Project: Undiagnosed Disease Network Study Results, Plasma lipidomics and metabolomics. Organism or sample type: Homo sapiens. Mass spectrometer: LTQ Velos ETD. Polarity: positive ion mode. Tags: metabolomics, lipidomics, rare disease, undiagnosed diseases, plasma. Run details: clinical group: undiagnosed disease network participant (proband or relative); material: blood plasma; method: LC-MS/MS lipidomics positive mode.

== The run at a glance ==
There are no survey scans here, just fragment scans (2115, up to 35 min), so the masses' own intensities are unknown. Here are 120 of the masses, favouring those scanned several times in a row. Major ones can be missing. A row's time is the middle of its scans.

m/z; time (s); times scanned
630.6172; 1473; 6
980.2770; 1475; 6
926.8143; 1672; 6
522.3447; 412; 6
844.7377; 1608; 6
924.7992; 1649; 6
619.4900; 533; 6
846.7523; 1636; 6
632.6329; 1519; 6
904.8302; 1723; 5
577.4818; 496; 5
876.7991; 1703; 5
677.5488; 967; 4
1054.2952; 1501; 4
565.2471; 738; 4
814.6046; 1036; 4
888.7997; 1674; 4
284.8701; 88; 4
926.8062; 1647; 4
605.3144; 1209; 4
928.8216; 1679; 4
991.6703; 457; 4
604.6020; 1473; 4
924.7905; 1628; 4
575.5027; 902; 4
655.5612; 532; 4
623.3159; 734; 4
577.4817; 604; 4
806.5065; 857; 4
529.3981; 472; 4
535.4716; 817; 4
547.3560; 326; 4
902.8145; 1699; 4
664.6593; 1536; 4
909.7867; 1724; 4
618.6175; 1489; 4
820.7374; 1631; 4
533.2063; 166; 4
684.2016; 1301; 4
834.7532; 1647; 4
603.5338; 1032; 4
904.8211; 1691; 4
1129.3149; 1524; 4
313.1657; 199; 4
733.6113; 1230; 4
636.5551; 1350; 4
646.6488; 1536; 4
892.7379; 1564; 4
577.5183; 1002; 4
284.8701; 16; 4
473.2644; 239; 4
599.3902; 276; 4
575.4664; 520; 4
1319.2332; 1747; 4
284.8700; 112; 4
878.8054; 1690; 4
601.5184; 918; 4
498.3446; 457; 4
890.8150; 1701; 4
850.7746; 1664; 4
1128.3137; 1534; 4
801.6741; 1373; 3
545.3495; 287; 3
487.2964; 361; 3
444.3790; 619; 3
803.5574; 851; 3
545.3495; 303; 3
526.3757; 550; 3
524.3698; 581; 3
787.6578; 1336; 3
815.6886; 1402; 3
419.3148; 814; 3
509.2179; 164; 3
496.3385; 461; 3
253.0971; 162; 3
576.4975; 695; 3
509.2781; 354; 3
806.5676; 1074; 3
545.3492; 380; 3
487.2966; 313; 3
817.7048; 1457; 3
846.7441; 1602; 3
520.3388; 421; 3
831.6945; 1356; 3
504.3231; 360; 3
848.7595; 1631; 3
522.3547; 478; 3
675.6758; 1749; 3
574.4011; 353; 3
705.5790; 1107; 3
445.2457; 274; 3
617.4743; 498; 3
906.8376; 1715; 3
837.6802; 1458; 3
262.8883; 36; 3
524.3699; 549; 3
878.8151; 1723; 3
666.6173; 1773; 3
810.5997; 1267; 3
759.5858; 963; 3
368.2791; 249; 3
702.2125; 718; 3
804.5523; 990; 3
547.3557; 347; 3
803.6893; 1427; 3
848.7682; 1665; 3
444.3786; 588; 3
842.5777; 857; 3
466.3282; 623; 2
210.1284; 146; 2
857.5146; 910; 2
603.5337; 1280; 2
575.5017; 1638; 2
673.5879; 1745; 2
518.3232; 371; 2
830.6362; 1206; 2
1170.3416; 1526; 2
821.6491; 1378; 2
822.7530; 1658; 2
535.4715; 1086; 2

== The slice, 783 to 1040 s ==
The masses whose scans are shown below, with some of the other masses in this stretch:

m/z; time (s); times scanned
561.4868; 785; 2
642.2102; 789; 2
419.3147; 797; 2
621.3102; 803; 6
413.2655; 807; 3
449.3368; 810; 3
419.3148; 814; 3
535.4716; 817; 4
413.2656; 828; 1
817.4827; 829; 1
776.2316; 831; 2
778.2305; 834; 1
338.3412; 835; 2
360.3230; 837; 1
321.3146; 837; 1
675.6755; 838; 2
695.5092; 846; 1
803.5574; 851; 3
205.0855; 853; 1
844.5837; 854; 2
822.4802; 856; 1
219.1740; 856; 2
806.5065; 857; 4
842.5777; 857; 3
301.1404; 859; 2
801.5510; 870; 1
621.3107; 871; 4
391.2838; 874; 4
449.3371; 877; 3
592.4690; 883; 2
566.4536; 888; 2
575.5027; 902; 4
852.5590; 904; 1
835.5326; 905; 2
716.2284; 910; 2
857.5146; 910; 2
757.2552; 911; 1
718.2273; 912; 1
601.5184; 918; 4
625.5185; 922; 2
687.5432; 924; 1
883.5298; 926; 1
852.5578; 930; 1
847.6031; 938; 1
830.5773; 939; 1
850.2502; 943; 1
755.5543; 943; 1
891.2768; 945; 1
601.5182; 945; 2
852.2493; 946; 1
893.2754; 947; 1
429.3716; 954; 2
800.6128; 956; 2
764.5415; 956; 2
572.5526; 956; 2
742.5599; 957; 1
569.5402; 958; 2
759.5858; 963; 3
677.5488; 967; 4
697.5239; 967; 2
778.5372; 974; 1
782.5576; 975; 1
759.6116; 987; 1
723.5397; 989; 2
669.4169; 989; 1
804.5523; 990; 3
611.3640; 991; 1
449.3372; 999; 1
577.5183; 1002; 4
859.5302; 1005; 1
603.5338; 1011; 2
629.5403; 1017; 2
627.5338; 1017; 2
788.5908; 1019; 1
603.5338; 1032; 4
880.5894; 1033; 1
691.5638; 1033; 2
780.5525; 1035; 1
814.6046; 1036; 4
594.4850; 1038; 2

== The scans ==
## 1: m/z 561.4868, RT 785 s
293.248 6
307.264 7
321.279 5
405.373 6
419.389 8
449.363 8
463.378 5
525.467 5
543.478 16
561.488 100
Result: Composition C36H65O4+; not identified further. Class: Fatty Acyls.
Peak assignments: 561.488 = precursor; 543.478 = C36H63O3+; 525.467 = C36H61O2+; 463.378 = C29H51O4+; 449.363 = C28H49O4+; 419.389 = C28H51O2+; 405.373 = C27H49O2+; 321.279 = C21H37O2+; 307.264 = C20H35O2+; 293.248 = C19H33O2+

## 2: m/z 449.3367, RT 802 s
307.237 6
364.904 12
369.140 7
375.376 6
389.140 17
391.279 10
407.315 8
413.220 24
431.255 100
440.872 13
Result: Best ion formula, uncertain: C26H45N2O4+. This scan alone may not settle the call. Some main peaks are unassigned, so the spectrum may be mixed.

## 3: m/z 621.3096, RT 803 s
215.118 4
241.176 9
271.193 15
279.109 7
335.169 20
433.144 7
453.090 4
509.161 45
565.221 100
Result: Composition C33H51O7P2+; not identified further. This scan alone may not settle the call. Some main peaks are unassigned, so the spectrum may be mixed.

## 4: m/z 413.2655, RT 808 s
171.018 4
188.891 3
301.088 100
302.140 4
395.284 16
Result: Best ion formula, uncertain: C24H38NaO4+. Another ion of the same compound would help confirm this. Some main peaks are unassigned, so the spectrum may be mixed.

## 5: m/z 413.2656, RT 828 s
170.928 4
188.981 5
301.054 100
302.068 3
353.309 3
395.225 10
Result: Composition C24H38NaO4+; not identified further. Another ion of the same compound would help confirm this. Some main peaks are unassigned, so the spectrum may be mixed.

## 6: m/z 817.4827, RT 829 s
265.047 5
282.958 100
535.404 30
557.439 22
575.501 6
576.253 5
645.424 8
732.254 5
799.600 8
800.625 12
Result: Best ion formula, uncertain: C40H75NaO13P+. This scan alone may not settle the call.

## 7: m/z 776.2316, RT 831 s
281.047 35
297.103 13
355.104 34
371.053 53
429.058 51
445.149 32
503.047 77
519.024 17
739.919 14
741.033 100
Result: Reads as siloxane background ion. This scan alone may not settle the call.

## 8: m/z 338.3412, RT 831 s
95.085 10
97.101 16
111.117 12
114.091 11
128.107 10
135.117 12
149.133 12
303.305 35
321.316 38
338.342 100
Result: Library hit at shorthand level: FA 22:1 amide | C22H43NO | [M+H]+.
Peak assignments: 338.342 = precursor; 321.316 = C22H41O+; 303.305 = C22H39+; 149.133 = C11H17+; 135.117 = C10H15+; 128.107 = C7H14NO+; 114.091 = C6H12NO+; 111.117 = C8H15+; 97.101 = C7H13+

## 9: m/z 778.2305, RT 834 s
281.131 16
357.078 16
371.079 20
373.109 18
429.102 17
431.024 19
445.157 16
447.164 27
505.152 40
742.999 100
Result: Reads as siloxane background ion. This scan alone may not settle the call.

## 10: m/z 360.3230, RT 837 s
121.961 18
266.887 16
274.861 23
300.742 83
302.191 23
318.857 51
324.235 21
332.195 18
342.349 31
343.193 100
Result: Elutes with scan 8, and together they fit one molecule, C22H43NO, as [M+H]+ there and [M+Na]+ here. That would make the ion C22H43NNaO+.

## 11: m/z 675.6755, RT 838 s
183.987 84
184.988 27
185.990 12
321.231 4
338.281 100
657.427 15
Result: Composition C44H87N2O2+; not identified further. This scan alone may not settle the call. Some main peaks are unassigned, so the spectrum may be mixed.

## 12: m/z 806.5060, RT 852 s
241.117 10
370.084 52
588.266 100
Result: Best ion formula, uncertain: C48H69N3NaO6+. This scan alone may not settle the call. Some main peaks are unassigned, so the spectrum may be mixed.

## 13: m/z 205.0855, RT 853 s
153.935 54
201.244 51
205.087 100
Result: Best ion formula, uncertain: C12H13O3+. This scan alone may not settle the call.

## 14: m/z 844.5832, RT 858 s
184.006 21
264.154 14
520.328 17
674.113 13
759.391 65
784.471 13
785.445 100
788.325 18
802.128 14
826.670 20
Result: Best ion formula, uncertain: C49H83NO8P+. Some main peaks are unassigned, so the spectrum may be mixed.

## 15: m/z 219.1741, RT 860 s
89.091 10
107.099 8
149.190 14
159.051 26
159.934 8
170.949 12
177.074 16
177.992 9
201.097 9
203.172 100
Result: Best ion formula, uncertain: C15H23O+. This scan alone may not settle the call. Some main peaks are unassigned, so the spectrum may be mixed.

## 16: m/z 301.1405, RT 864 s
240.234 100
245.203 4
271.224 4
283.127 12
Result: Composition C16H22NaO4+; not identified further. Another ion of the same compound would help confirm this. Some main peaks are unassigned, so the spectrum may be mixed.

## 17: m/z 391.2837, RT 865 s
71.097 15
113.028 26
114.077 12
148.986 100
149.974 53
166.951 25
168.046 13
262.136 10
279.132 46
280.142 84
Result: Best ion formula, uncertain: C24H39O4+. This scan alone may not settle the call. Some main peaks are unassigned, so the spectrum may be mixed.

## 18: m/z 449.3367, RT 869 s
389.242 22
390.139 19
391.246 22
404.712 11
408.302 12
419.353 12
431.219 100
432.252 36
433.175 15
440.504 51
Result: Composition C26H45N2O4+; not identified further. This scan alone may not settle the call. Some main peaks are unassigned, so the spectrum may be mixed.

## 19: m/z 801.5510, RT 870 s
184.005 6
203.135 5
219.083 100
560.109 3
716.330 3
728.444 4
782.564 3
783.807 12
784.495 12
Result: Best ion formula, uncertain: C48H73N4O6+. This scan alone may not settle the call.

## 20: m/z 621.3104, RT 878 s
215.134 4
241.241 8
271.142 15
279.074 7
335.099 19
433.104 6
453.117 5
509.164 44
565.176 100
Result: Composition C33H51O7P2+; not identified further. This scan alone may not settle the call. Some main peaks are unassigned, so the spectrum may be mixed.

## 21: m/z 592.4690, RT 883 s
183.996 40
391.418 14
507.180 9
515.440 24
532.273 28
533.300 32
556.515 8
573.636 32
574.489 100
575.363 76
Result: Composition C32H67NO6P+; not identified further. This scan alone may not settle the call. Some main peaks are unassigned, so the spectrum may be mixed.

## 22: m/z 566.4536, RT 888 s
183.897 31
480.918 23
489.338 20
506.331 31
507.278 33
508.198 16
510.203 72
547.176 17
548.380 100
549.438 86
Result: Composition C30H65NO6P+; not identified further. This scan alone may not settle the call. Some main peaks are unassigned, so the spectrum may be mixed.

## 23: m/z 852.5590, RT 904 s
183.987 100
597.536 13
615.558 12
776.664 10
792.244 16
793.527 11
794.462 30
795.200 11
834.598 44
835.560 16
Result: Best ion formula, uncertain: C43H83NO13P+. Another ion of the same compound would help confirm this.
Peak assignments: 835.560 = C43H82NO12P+•; 615.558 = C37H75O6+; 597.536 = C37H74O3P+

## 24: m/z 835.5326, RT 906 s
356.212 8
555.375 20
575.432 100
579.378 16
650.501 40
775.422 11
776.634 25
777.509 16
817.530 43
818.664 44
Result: Best ion formula, uncertain: C43H80O13P+. This scan alone may not settle the call.

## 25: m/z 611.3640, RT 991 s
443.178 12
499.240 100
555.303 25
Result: Best ion formula, uncertain: C40H52O3P+.
Peak assignments: 555.303 = C36H44O3P+; 499.240 = C32H36O3P+; 443.178 = C28H28O3P+
Chance of each structure for C40H51O3P [M+H]+: CC(C)(C)c1ccc(OP(Oc2ccc(-c3ccccc3)cc2)Oc2ccc(C(C)(C)C)cc2C(C)(C)C)c(C(C)(C)C)c1 (in silico) 10%; something else 90%

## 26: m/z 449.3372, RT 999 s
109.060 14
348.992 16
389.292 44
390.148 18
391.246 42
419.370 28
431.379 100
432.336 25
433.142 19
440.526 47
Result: Best ion formula, uncertain: C26H45N2O4+. This scan alone may not settle the call. Some main peaks are unassigned, so the spectrum may be mixed.

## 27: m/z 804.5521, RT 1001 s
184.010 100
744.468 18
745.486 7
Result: Best ion formula, uncertain: C46H79NO8P+.

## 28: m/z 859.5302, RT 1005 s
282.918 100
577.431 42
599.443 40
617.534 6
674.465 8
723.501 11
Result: Best ion formula, uncertain: C43H81NaO13P+. This scan alone may not settle the call. Some main peaks are unassigned, so the spectrum may be mixed.

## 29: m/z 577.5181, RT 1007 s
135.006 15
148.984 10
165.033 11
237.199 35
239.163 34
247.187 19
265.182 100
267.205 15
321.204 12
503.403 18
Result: Composition C37H69O4+; not identified further. This scan alone may not settle the call.

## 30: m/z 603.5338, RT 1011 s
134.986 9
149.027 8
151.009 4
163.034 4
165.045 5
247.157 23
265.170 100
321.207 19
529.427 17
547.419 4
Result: Composition C39H71O4+; not identified further. This scan alone may not settle the call. Some main peaks are unassigned, so the spectrum may be mixed.

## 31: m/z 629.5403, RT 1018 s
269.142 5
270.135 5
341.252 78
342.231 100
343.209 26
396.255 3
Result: Best ion formula, uncertain: C41H71O4+. The selected precursor is its M+2 isotope peak.

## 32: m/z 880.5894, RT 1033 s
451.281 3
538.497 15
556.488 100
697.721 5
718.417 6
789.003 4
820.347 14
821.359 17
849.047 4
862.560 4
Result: Best ion formula, uncertain: C45H87NO13P+.

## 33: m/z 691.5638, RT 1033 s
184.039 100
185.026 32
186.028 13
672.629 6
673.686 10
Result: Reads as inorganic or metal-containing ion. This scan alone may not settle the call.

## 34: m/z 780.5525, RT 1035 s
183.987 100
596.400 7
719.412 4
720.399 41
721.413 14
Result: Best ion formula, uncertain: C44H79NO8P+. This scan alone may not settle the call.

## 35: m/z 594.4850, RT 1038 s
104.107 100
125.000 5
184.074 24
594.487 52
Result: Composition C32H69NO6P+; not identified further.
Peak assignments: 594.487 = precursor; 184.074 = C5H15NO4P+; 125.000 = C2H6O4P+; 104.107 = C5H14NO+

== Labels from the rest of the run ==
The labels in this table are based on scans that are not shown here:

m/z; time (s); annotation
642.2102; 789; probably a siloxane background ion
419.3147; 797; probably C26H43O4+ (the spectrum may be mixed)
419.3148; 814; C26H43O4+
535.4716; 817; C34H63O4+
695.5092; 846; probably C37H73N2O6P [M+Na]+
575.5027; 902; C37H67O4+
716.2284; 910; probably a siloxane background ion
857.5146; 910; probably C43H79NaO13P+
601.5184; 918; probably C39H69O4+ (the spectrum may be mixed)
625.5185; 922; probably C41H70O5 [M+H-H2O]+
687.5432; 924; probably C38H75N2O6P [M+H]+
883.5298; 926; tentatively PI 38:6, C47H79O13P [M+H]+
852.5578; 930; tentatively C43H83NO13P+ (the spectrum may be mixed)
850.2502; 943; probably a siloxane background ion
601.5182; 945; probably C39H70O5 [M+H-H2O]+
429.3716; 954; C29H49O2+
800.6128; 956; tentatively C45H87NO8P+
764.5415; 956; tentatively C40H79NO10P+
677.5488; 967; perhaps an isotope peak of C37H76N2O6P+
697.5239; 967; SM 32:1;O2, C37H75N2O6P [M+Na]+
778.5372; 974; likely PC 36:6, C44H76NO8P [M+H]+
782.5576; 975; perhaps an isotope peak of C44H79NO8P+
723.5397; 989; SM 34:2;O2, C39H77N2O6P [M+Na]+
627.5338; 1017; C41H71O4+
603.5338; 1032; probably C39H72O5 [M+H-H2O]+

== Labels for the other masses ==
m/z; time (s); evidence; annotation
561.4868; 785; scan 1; C36H65O4+
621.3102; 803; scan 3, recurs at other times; probably C33H51O7P2+ (the spectrum may be mixed) (perhaps background, or a peak's tail)
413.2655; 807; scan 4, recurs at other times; tentatively C24H38NaO4+ (the spectrum may be mixed) (perhaps background, or a peak's tail)
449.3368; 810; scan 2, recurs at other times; tentatively C26H45N2O4+ (the spectrum may be mixed) (perhaps background, or a peak's tail)
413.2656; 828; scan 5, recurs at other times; probably C24H38NaO4+ (the spectrum may be mixed) (perhaps background, or a peak's tail)
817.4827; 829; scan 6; tentatively C40H75NaO13P+
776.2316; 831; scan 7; probably a siloxane background ion
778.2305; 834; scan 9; probably a siloxane background ion
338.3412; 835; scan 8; putatively FA 22:1 amide, C22H43NO [M+H]+, usually a lab contaminant
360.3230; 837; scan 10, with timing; probably [M+Na]+ of the molecule that gives 338.3412 (putatively FA 22:1 amide), usually a lab contaminant
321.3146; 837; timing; probably [M+H-NH3]+ of the molecule that gives 338.3412 (putatively FA 22:1 amide), usually a lab contaminant
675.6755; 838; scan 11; probably C44H87N2O2+ (the spectrum may be mixed)
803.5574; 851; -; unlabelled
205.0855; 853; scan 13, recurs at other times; tentatively C12H13O3+ (perhaps background, or a peak's tail)
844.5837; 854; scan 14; tentatively C49H83NO8P+ (the spectrum may be mixed)
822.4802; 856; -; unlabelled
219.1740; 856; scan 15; tentatively C15H23O+ (the spectrum may be mixed)
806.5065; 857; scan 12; tentatively C48H69N3NaO6+ (the spectrum may be mixed)
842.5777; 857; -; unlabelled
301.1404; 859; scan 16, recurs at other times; probably C16H22NaO4+ (the spectrum may be mixed) (perhaps background, or a peak's tail)
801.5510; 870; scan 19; tentatively C48H73N4O6+
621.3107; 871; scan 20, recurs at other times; probably C33H51O7P2+ (the spectrum may be mixed) (perhaps background, or a peak's tail)
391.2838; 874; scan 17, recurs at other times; tentatively C24H39O4+ (the spectrum may be mixed) (perhaps background, or a peak's tail)
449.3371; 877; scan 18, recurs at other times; probably C26H45N2O4+ (the spectrum may be mixed) (perhaps background, or a peak's tail)
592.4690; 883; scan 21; probably C32H67NO6P+ (the spectrum may be mixed)
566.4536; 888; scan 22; probably C30H65NO6P+ (the spectrum may be mixed)
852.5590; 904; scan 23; tentatively C43H83NO13P+
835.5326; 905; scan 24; tentatively C43H80O13P+
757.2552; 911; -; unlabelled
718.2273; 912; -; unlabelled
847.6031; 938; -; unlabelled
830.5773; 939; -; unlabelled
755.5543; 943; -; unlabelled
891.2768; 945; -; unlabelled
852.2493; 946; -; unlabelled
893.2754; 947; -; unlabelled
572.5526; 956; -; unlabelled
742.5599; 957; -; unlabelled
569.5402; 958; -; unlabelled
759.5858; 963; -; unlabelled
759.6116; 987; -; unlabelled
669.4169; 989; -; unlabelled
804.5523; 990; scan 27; tentatively C46H79NO8P+
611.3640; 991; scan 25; tentatively C40H52O3P+
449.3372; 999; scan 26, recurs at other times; tentatively C26H45N2O4+ (the spectrum may be mixed) (perhaps background, or a peak's tail)
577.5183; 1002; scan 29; probably C37H69O4+
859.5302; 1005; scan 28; tentatively C43H81NaO13P+ (the spectrum may be mixed)
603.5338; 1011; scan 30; probably C39H71O4+ (the spectrum may be mixed)
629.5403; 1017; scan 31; perhaps an isotope peak of C41H71O4+
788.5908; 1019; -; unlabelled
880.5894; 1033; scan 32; tentatively C45H87NO13P+
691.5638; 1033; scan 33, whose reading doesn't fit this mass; unlabelled
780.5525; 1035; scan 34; tentatively C44H79NO8P+
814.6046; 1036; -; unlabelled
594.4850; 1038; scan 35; C32H69NO6P+

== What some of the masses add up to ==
- At 835 s, 3 masses probably come from one molecule, putatively FA 22:1 amide (C22H43NO), usually a lab contaminant: 338.3412 [M+H]+, 360.3230 [M+Na]+ and 321.3146 [M+H-NH3]+.